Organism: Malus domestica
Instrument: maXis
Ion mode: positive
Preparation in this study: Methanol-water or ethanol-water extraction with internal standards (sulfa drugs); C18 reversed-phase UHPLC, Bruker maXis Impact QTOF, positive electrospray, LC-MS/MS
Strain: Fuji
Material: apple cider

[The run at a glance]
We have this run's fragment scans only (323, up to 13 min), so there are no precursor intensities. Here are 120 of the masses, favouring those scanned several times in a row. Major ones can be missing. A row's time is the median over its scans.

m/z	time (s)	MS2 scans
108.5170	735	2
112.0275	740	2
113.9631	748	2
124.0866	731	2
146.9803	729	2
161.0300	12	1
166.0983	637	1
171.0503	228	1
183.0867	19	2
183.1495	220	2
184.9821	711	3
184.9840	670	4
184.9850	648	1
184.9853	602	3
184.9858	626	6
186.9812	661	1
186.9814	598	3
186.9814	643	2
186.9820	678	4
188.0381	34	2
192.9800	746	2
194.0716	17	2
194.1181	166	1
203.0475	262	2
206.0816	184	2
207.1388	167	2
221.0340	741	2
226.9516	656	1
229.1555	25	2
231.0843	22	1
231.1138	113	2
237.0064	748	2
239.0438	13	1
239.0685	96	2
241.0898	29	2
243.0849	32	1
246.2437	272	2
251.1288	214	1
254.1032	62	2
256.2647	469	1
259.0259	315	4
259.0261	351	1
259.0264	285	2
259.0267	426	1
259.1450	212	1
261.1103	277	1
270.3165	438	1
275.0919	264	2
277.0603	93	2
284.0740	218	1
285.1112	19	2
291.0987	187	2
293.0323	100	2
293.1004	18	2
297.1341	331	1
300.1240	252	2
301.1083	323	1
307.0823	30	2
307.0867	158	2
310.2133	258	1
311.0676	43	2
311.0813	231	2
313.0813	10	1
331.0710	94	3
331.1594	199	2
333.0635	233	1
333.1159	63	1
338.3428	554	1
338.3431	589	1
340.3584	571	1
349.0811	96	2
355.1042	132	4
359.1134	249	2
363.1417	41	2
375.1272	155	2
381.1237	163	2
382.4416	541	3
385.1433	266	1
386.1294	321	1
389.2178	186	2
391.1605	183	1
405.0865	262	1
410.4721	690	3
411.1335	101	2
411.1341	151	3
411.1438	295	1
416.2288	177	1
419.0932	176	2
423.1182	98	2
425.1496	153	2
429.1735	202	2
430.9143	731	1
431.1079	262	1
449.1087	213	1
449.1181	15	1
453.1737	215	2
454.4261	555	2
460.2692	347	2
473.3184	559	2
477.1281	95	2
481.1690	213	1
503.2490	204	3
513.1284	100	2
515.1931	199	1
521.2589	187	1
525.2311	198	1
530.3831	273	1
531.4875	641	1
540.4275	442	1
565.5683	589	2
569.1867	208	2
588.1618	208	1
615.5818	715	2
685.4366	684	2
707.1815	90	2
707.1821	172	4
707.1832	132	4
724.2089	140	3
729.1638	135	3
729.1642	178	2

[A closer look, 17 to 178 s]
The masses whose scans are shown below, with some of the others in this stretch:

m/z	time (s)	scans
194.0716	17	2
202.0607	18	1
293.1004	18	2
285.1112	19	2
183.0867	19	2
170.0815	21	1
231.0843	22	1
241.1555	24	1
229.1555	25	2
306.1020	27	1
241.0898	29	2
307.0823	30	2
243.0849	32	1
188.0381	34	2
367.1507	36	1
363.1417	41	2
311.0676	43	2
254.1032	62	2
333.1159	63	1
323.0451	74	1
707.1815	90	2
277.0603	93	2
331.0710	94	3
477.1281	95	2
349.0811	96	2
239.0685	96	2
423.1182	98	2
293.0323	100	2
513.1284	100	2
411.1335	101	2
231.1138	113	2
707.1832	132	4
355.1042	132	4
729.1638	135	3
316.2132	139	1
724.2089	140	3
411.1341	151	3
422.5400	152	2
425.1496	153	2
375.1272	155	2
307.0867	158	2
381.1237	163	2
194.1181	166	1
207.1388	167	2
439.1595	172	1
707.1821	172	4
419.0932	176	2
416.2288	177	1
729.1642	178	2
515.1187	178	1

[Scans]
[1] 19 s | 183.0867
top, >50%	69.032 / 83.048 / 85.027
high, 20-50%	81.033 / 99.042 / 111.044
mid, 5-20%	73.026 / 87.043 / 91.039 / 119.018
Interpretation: Composition C6H15O6+; not identified further. A better scan would help confirm this.

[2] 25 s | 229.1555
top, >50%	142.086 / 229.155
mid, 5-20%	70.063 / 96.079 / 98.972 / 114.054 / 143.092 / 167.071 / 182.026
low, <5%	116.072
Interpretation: Tentatively Tmap, CC(C(=O)N1CCCC1C(=O)[O-])[N+](C)(C)C (C11H21N2O3, [M]+). A better scan would help confirm this. Estimated probability 0.63.
Assigned peaks: 114.054 = C5H8NO2+ (C6H13NO lost); 142.086 = C7H12NO2+ (C4H9NO lost); 229.155 = C11H21N2O3+ (precursor)
Possible structures for C11H20N2O3 [M]+ (probability): Tmap, CC(C(=O)N1CCCC1C(=O)[O-])[N+](C)(C)C 0.63; not listed 0.37

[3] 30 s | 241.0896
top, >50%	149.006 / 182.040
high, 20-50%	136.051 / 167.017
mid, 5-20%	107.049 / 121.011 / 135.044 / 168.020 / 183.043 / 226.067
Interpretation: Ranked ion formulas (unconfirmed): C12H17O3S+, score 0.14.

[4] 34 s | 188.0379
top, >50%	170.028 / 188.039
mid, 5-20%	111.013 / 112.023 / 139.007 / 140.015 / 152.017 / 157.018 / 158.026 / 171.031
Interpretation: Precursor loses CH2O to 158.026, 2 H2O to 152.017.

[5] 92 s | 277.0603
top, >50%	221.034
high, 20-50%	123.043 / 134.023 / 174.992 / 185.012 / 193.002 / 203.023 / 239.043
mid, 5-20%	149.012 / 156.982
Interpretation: Reads as metal adduct ion. Estimated probability 0.82.

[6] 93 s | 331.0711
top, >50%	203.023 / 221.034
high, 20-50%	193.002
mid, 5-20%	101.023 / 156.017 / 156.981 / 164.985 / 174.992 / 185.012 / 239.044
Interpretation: Reads as metal adduct ion. Estimated probability 0.60.

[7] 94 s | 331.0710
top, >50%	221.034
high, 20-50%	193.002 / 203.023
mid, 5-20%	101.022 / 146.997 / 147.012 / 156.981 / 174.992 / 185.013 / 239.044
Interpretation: Reads as metal adduct ion. Estimated probability 0.60.

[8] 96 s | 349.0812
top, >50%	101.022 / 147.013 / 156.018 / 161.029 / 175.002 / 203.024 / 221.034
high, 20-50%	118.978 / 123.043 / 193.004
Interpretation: Fragments with one fitting formula: 101.022 C4H5O3+. Ranked ion formulas (unconfirmed): C11H17N4O7S+, score 0.11.

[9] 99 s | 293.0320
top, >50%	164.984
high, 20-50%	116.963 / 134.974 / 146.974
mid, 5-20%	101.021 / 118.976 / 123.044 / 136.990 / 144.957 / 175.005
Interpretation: Likely iron adduct ion: FeC9H17O7+. Estimated probability 0.70.

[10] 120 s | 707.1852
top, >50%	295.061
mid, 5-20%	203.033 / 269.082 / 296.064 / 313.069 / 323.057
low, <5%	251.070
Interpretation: Tentatively O=C(OC1CC(O)(C(=O)O)CC(O)C1O)C1=Cc2cc(O)c(O)cc2C(c2ccc(O)c(O)c2)C1C(=O)OC1CC(O)(C(=O)O)CC(O)C1O (C32H34O18, [M+H]+). Estimated probability 0.51. Likely class: Aryltetralin lignans.
Assigned peaks: 203.033 = C11H7O4+; 251.070 = C16H11O3+; 295.061 = C17H11O5+; 313.069 = C17H13O6+
Possible structures for C32H34O18 [M+H]+ (probability): O=C(OC1CC(O)(C(=O)O)CC(O)C1O)C1=Cc2cc(O)c(O)cc2C(c2ccc(O)c(O)c2)C1C(=O)OC1CC(O)(C(=O)O)CC(O)C1O 0.51; O=C(C=Cc1cc(O)c2c(c1)C(c1ccc(O)c(O)c1)C(C(=O)OC1CC(O)(C(=O)O)CC(O)C1O)O2)OC1CC(O)(C(=O)O)CC(O)C1O 0.04; O=C(C=Cc1ccc(O)c2c1C(C(=O)OC1CC(O)(C(=O)O)CC(O)C1O)C(c1ccc(O)c(O)c1)O2)OC1CC(O)(C(=O)O)CC(O)C1O 0.04; O=C(C=Cc1cc(O)c2c(c1)C(C(=O)OC1CC(O)(C(=O)O)CC(O)C1O)C(c1ccc(O)c(O)c1)O2)OC1CC(O)(C(=O)O)CC(O)C1O 0.03; not listed 0.38

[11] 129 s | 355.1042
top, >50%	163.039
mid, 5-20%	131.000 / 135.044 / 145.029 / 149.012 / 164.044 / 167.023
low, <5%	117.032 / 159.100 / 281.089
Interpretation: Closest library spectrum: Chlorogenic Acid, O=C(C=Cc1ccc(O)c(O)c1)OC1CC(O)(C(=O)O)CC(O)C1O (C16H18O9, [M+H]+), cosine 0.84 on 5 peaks; too weak to name it.

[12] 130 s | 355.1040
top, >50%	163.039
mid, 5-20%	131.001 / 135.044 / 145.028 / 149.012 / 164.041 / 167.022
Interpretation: Best ion formula, uncertain: C16H19O9+. Another ion of the same compound would help confirm this. Estimated probability 0.58.
Assigned peaks: 135.044 = C8H7O2+; 145.028 = C9H5O2+; 163.039 = C9H7O3+ (C7H12O6 lost)

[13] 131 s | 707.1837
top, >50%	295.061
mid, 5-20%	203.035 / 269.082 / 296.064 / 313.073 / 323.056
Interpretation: Composition C32H35O18+; not identified further. A better scan would help confirm this. Estimated probability 0.92.
Assigned peaks: 295.061 = C17H11O5+; 323.056 = C18H11O6+

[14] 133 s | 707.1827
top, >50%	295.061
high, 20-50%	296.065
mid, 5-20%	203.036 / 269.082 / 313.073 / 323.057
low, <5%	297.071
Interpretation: Composition C32H35O18+; not identified further. A better scan would help confirm this.

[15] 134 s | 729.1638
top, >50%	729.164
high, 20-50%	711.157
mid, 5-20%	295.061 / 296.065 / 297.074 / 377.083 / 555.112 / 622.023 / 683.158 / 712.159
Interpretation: This mass peaks at the same time as that of scan 10, and the two masses fit one molecule, C32H34O18, as [M+H]+ there and [M+Na]+ here. So this ion is probably C32H34NaO18+.
Assigned peaks: 296.065 = C15H13NaO5+•; 377.083 = C16H18NaO9+; 683.158 = C31H32NaO16+ (CH2O2 lost); 729.164 = C32H34NaO18+ (precursor)
Possible structures for C32H34O18 [M+Na]+ (probability): O=C(OC1CC(O)(C(=O)O)CC(O)C1O)C1=Cc2cc(O)c(O)cc2C(c2ccc(O)c(O)c2)C1C(=O)OC1CC(O)(C(=O)O)CC(O)C1O 0.11; O=C(C=Cc1cc(O)c2c(c1)C(c1ccc(O)c(O)c1)C(C(=O)OC1CC(O)(C(=O)O)CC(O)C1O)O2)OC1CC(O)(C(=O)O)CC(O)C1O 0.06; O=C(C=Cc1ccc(O)c2c1C(C(=O)OC1CC(O)(C(=O)O)CC(O)C1O)C(c1ccc(O)c(O)c1)O2)OC1CC(O)(C(=O)O)CC(O)C1O 0.06; O=C(C=Cc1ccc(O)c(O)c1-c1c(C=CC(=O)OC2CC(O)(C(=O)O)CC(O)C2O)ccc(O)c1O)OC1CC(O)(C(=O)O)CC(O)C1O 0.05; O=C(C=Cc1cc(O)c2c(c1)C(C(=O)OC1CC(O)(C(=O)O)CC(O)C1O)C(c1ccc(O)c(O)c1)O2)OC1CC(O)(C(=O)O)CC(O)C1O 0.04; not listed 0.68

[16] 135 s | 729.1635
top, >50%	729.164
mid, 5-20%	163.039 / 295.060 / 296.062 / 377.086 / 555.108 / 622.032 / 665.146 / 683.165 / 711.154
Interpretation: This mass peaks at the same time as that of scan 10, and together they fit one molecule, C32H34O18, as [M+H]+ there and [M+Na]+ here. So this ion is probably C32H34NaO18+.
Assigned peaks: 163.039 = C9H7O3+; 295.060 = C17H11O5+; 555.108 = C25H24NaO13+ (C7H10O5 lost); 665.146 = C31H30NaO15+ (CH2O2 + H2O lost); 711.154 = C32H32NaO17+ (H2O lost); 729.164 = C32H34NaO18+ (precursor)
Possible structures for C32H34O18 [M+Na]+ (probability): O=C(OC1CC(O)(C(=O)O)CC(O)C1O)C1=Cc2cc(O)c(O)cc2C(c2ccc(O)c(O)c2)C1C(=O)OC1CC(O)(C(=O)O)CC(O)C1O 0.07; O=C(C=Cc1cc(O)c2c(c1)C(c1ccc(O)c(O)c1)C(C(=O)OC1CC(O)(C(=O)O)CC(O)C1O)O2)OC1CC(O)(C(=O)O)CC(O)C1O 0.04; O=C(C=Cc1ccc(O)c2c1C(C(=O)OC1CC(O)(C(=O)O)CC(O)C1O)C(c1ccc(O)c(O)c1)O2)OC1CC(O)(C(=O)O)CC(O)C1O 0.04; O=C(C=Cc1ccc(O)c(O)c1-c1c(C=CC(=O)OC2CC(O)(C(=O)O)CC(O)C2O)ccc(O)c1O)OC1CC(O)(C(=O)O)CC(O)C1O 0.03; O=C(C=Cc1cc(O)c2c(c1)C(C(=O)OC1CC(O)(C(=O)O)CC(O)C1O)C(c1ccc(O)c(O)c1)O2)OC1CC(O)(C(=O)O)CC(O)C1O 0.03; not listed 0.79

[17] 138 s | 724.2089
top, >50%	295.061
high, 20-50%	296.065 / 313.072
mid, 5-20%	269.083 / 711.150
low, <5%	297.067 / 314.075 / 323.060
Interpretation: Best ion formula, uncertain: C32H38NO18+. Another ion of the same compound would help confirm this. Estimated probability 0.70.
Assigned peaks: 295.061 = C17H11O5+; 313.072 = C17H13O6+; 323.060 = C11H15O11+

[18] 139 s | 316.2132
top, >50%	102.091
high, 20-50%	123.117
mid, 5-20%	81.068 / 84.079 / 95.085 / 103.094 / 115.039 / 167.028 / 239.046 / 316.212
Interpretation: Ion C16H30NO5+, likely [M+H]+ of C16H29NO5; structure open. A better scan would help confirm this. Estimated probability 0.80.
Assigned peaks: 95.085 = C7H11+; 102.091 = C5H12NO+; 115.039 = C5H7O3+; 123.117 = C9H15+ (C7H15NO5 lost); 316.212 = C16H30NO5+ (precursor)
Possible structures for C16H29NO5 [M+H]+ (probability): COC(=O)CCC(=O)OCCN1C(C)(C)CC(O)CC1(C)C 0.15; COC(=O)CCC(=O)OC1CC(C)(C)N(CCO)C(C)(C)C1 (in silico) 0.04; not listed 0.81

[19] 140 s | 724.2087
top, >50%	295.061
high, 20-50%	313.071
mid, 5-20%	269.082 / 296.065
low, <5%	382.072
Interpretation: Best ion formula, uncertain: C32H38NO18+. Another ion of the same compound would help confirm this. Estimated probability 0.72.
Assigned peaks: 269.082 = C16H13O4+; 295.061 = C17H11O5+; 313.071 = C17H13O6+; 382.072 = C23H12NO5+

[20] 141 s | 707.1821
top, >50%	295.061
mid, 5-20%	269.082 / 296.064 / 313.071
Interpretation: Tentatively O=C(OC1CC(O)(C(=O)O)CC(O)C1O)C1=Cc2cc(O)c(O)cc2C(c2ccc(O)c(O)c2)C1C(=O)OC1CC(O)(C(=O)O)CC(O)C1O (C32H34O18, [M+H]+). Estimated probability 0.51. Likely class: Aryltetralin lignans.
Assigned peaks: 295.061 = C17H11O5+; 313.071 = C17H13O6+
Possible structures for C32H34O18 [M+H]+ (probability): O=C(OC1CC(O)(C(=O)O)CC(O)C1O)C1=Cc2cc(O)c(O)cc2C(c2ccc(O)c(O)c2)C1C(=O)OC1CC(O)(C(=O)O)CC(O)C1O 0.51; O=C(C=Cc1cc(O)c2c(c1)C(c1ccc(O)c(O)c1)C(C(=O)OC1CC(O)(C(=O)O)CC(O)C1O)O2)OC1CC(O)(C(=O)O)CC(O)C1O 0.04; O=C(C=Cc1ccc(O)c2c1C(C(=O)OC1CC(O)(C(=O)O)CC(O)C1O)C(c1ccc(O)c(O)c1)O2)OC1CC(O)(C(=O)O)CC(O)C1O 0.04; O=C(C=Cc1cc(O)c2c(c1)C(C(=O)OC1CC(O)(C(=O)O)CC(O)C1O)C(c1ccc(O)c(O)c1)O2)OC1CC(O)(C(=O)O)CC(O)C1O 0.03; not listed 0.38

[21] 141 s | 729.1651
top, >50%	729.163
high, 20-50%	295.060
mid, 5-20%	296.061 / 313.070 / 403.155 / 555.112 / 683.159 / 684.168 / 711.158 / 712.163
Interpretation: This mass peaks at the same time as that of scan 10, and together they fit one molecule, C32H34O18, as [M+H]+ there and [M+Na]+ here. The ion is then C32H34NaO18+.
Assigned peaks: 295.060 = C17H11O5+; 313.070 = C17H13O6+; 683.159 = C31H32NaO16+ (CH2O2 lost); 684.168 = C31H33NaO16+•
Possible structures for C32H34O18 [M+Na]+ (probability): O=C(OC1CC(O)(C(=O)O)CC(O)C1O)C1=Cc2cc(O)c(O)cc2C(c2ccc(O)c(O)c2)C1C(=O)OC1CC(O)(C(=O)O)CC(O)C1O 0.07; O=C(C=Cc1cc(O)c2c(c1)C(c1ccc(O)c(O)c1)C(C(=O)OC1CC(O)(C(=O)O)CC(O)C1O)O2)OC1CC(O)(C(=O)O)CC(O)C1O 0.04; O=C(C=Cc1ccc(O)c2c1C(C(=O)OC1CC(O)(C(=O)O)CC(O)C1O)C(c1ccc(O)c(O)c1)O2)OC1CC(O)(C(=O)O)CC(O)C1O 0.04; O=C(C=Cc1ccc(O)c(O)c1-c1c(C=CC(=O)OC2CC(O)(C(=O)O)CC(O)C2O)ccc(O)c1O)OC1CC(O)(C(=O)O)CC(O)C1O 0.03; O=C(C=Cc1cc(O)c2c(c1)C(C(=O)OC1CC(O)(C(=O)O)CC(O)C1O)C(c1ccc(O)c(O)c1)O2)OC1CC(O)(C(=O)O)CC(O)C1O 0.03; not listed 0.79

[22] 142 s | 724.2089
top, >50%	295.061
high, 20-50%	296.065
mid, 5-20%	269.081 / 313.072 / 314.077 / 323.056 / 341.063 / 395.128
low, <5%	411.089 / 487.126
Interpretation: Best ion formula, uncertain: C32H38NO18+. Another ion of the same compound would help confirm this. Estimated probability 0.62.
Assigned peaks: 269.081 = C16H13O4+; 295.061 = C17H11O5+; 313.072 = C20H11NO3+•; 323.056 = C18H11O6+; 341.063 = C18H13O7+; 395.128 = C26H19O4+; 487.126 = C17H27O16+

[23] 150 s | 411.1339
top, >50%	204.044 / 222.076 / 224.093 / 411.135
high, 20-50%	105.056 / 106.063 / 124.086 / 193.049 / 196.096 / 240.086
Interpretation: Ion C17H23N4O6S+, likely [M+H]+ of C17H22N4O6S; structure open. Estimated probability 0.80.
Assigned peaks: 105.056 = C7H7N+•; 124.086 = C6H10N3+; 193.049 = C10H9O4+; 196.096 = C10H14NO3+; 222.076 = C11H12NO4+ (C6H11N3O2S lost); 240.086 = C11H14NO5+ (C6H9N3OS lost); 411.135 = C17H23N4O6S+ (precursor)
Possible structures for C17H22N4O6S [M+H]+ (probability): Cc1cc(C)nc(NS(=O)(=O)c2ccc(NCC(=O)C(O)C(O)CO)cc2)n1 (in silico) 0.11; not listed 0.89

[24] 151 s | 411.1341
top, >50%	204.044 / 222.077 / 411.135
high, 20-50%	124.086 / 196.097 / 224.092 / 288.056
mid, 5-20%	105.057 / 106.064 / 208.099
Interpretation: Ion C17H23N4O6S+, likely [M+H]+ of C17H22N4O6S; structure open. Estimated probability 0.81.
Assigned peaks: 105.057 = C7H7N+•; 124.086 = C6H10N3+; 196.097 = C10H14NO3+; 208.099 = C8H18NO3S+; 222.077 = C11H12NO4+ (C6H11N3O2S lost); 224.092 = C11H14NO4+ (C6H9N3O2S lost); 288.056 = C14H12N2O3S+•; 411.135 = C17H23N4O6S+ (precursor)
Possible structures for C17H22N4O6S [M+H]+ (probability): Cc1cc(C)nc(NS(=O)(=O)c2ccc(NCC(=O)C(O)C(O)CO)cc2)n1 (in silico) 0.11; not listed 0.89

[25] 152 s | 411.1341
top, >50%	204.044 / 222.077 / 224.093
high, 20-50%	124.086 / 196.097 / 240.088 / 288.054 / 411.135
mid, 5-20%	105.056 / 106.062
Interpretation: Ion C17H23N4O6S+, likely [M+H]+ of C17H22N4O6S; structure open. Estimated probability 0.81.
Assigned peaks: 124.086 = C6H10N3+; 196.097 = C10H14NO3+; 222.077 = C11H12NO4+ (C6H11N3O2S lost); 288.054 = C11H14NO6S+ (C6H9N3 lost); 411.135 = C17H23N4O6S+ (precursor)
Possible structures for C17H22N4O6S [M+H]+ (probability): Cc1cc(C)nc(NS(=O)(=O)c2ccc(NCC(=O)C(O)C(O)CO)cc2)n1 (in silico) 0.11; not listed 0.89

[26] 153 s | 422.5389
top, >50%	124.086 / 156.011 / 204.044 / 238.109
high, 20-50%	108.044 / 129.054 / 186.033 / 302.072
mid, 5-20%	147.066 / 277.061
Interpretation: Fragments with one fitting formula: 124.086 C6H10N3+.

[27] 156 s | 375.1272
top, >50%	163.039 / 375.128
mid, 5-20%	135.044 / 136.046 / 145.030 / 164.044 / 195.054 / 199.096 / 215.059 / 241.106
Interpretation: Best ion formula, uncertain: C14H24NaO10+. Estimated probability 0.69.
Assigned peaks: 135.044 = C8H7O2+; 163.039 = C9H7O3+; 199.096 = C10H15O4+ (C4H9NaO6 lost); 241.106 = C12H17O5+; 375.128 = C14H24NaO10+ (precursor)

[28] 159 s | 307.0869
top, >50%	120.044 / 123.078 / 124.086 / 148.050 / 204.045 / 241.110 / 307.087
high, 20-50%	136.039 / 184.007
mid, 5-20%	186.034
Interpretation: Likely Cc1cc(C)nc(NS(=O)(=O)c2ccc(NC=O)cc2)n1 (C13H14N4O3S, [M+H]+). Estimated probability 0.72. Likely class: Benzene and substituted derivatives.
Assigned peaks: 120.044 = C7H6NO+ (piece *c1ccc(NC=O)cc1); 123.078 = C6H9N3+•; 124.086 = C6H10N3+ (piece *Nc1nc(C)cc(C)n1); 136.039 = C7H6NO2+ (C6H9N3OS lost); 148.050 = C7H6N3O+ (C6H9NO2S lost); 184.007 = C7H6NO3S+ (piece *S(=O)(=O)c1ccc(NC=O)cc1); 186.034 = C8H10O3S+•; 307.087 = C13H15N4O3S+ (precursor)
Possible structures for C13H14N4O3S [M+H]+ (probability): Cc1cc(C)nc(NS(=O)(=O)c2ccc(NC=O)cc2)n1 0.72; not listed 0.28

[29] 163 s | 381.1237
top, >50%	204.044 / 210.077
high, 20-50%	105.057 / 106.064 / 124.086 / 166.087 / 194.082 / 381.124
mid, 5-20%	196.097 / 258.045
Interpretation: Fragments with one fitting formula: 166.087 C9H12NO2+, 124.086 C6H10N3+. Ranked ion formulas (unconfirmed): C16H21N4O5S+, score 0.40.

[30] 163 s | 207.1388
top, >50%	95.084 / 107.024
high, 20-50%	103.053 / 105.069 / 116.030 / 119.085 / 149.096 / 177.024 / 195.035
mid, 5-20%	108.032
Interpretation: Composition C13H19O2+; not identified further. A better scan would help confirm this. Estimated probability 0.92.
Assigned peaks: 95.084 = C7H11+ (C6H8O2 lost); 103.053 = C8H7+ (C5H12O2 lost); 105.069 = C8H9+ (C5H10O2 lost); 119.085 = C9H11+ (C4H8O2 lost); 149.096 = C10H13O+ (C3H6O lost)
Possible structures for C13H18O2 [M+H]+ (probability): CC1=CCC2(O1)C(C)=CC(=O)CC2(C)C 0.09; 4-Oxo-b-ionone, CC(=O)C=CC1=C(C)C(=O)CCC1(C)C 0.03; not listed 0.88

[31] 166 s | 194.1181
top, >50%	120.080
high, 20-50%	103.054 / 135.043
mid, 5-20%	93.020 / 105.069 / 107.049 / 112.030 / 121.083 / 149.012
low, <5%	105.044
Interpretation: Tentatively Ethyl L-phenylalanate, CCOC(=O)C(N)Cc1ccccc1 (C11H15NO2, [M+H]+). Estimated probability 0.62.
Assigned peaks: 103.054 = C8H7+ (C3H9NO2 lost); 105.069 = C8H9+ (C3H7NO2 lost); 107.049 = C7H7O+ (C4H9NO lost); 120.080 = C8H10N+ (C3H6O2 lost); 135.043 = C8H7O2+ (C3H9N lost)
Possible structures for C11H15NO2 [M+H]+ (probability): Ethyl L-phenylalanate, CCOC(=O)C(N)Cc1ccccc1 0.62; not listed 0.38

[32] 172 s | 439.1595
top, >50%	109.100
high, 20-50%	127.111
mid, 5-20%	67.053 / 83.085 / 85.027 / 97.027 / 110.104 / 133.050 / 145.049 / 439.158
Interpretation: Best ion formula, uncertain: C19H28NaO10+. Another ion of the same compound would help confirm this. Estimated probability 0.76.
Assigned peaks: 83.085 = C6H11+; 85.027 = C4H5O2+; 97.027 = C3H6NaO2+; 109.100 = C8H13+; 127.111 = C8H15O+; 133.050 = C5H9O4+; 145.049 = C6H9O4+; 439.158 = C19H28NaO10+ (precursor)

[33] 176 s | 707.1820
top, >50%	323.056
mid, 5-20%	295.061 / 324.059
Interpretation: Best ion formula, uncertain: C32H35O18+. Estimated probability 0.80.
Assigned peaks: 323.056 = C18H11O6+

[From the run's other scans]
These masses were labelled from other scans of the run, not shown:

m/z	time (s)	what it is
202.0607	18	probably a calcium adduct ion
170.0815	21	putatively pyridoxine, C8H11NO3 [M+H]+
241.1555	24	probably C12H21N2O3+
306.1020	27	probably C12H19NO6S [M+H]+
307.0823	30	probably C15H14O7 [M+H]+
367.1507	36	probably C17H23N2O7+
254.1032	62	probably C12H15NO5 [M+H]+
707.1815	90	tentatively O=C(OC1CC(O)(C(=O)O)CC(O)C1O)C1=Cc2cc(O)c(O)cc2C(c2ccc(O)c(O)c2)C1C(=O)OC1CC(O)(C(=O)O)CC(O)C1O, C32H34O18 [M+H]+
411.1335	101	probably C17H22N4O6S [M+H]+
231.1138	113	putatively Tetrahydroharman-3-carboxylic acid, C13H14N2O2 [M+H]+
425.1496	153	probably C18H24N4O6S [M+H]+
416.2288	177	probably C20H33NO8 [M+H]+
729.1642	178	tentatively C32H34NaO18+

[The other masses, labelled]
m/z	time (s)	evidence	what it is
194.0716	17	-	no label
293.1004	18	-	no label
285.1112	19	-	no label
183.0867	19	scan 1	probably C6H15O6+
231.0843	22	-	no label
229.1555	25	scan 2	tentatively Tmap, C11H21N2O3 [M]+
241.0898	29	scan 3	no label
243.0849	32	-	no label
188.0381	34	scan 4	no label
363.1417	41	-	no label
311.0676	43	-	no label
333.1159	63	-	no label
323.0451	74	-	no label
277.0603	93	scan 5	probably a metal adduct ion
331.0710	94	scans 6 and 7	probably a metal adduct ion
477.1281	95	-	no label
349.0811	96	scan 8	no label
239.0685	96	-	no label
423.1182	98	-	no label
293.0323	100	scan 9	probably an iron adduct ion
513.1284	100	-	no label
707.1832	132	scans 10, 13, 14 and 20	tentatively O=C(OC1CC(O)(C(=O)O)CC(O)C1O)C1=Cc2cc(O)c(O)cc2C(c2ccc(O)c(O)c2)C1C(=O)OC1CC(O)(C(=O)O)CC(O)C1O, C32H34O18 [M+H]+
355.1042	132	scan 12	tentatively C16H19O9+
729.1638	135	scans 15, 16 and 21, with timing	probably [M+Na]+ of the molecule that gives 707.1832 (C32H34O18)
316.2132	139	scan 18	probably C16H29NO5 [M+H]+
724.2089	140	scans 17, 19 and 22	tentatively C32H38NO18+
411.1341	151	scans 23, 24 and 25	probably C17H22N4O6S [M+H]+
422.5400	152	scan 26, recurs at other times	no label (perhaps background, or a peak's tail)
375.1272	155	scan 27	tentatively C14H24NaO10+
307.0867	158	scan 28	likely Cc1cc(C)nc(NS(=O)(=O)c2ccc(NC=O)cc2)n1, C13H14N4O3S [M+H]+
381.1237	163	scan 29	no label
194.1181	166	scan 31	tentatively Ethyl L-phenylalanate, C11H15NO2 [M+H]+
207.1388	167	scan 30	probably C13H19O2+
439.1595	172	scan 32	tentatively C19H28NaO10+
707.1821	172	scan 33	tentatively C32H35O18+
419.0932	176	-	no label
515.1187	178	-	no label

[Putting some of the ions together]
- At 132 s, 2 masses probably come from one molecule, tentatively O=C(OC1CC(O)(C(=O)O)CC(O)C1O)C1=Cc2cc(O)c(O)cc2C(c2ccc(O)c(O)c2)C1C(=O)OC1CC(O)(C(=O)O)CC(O)C1O (C32H34O18): 707.1832 [M+H]+ and 729.1638 [M+Na]+.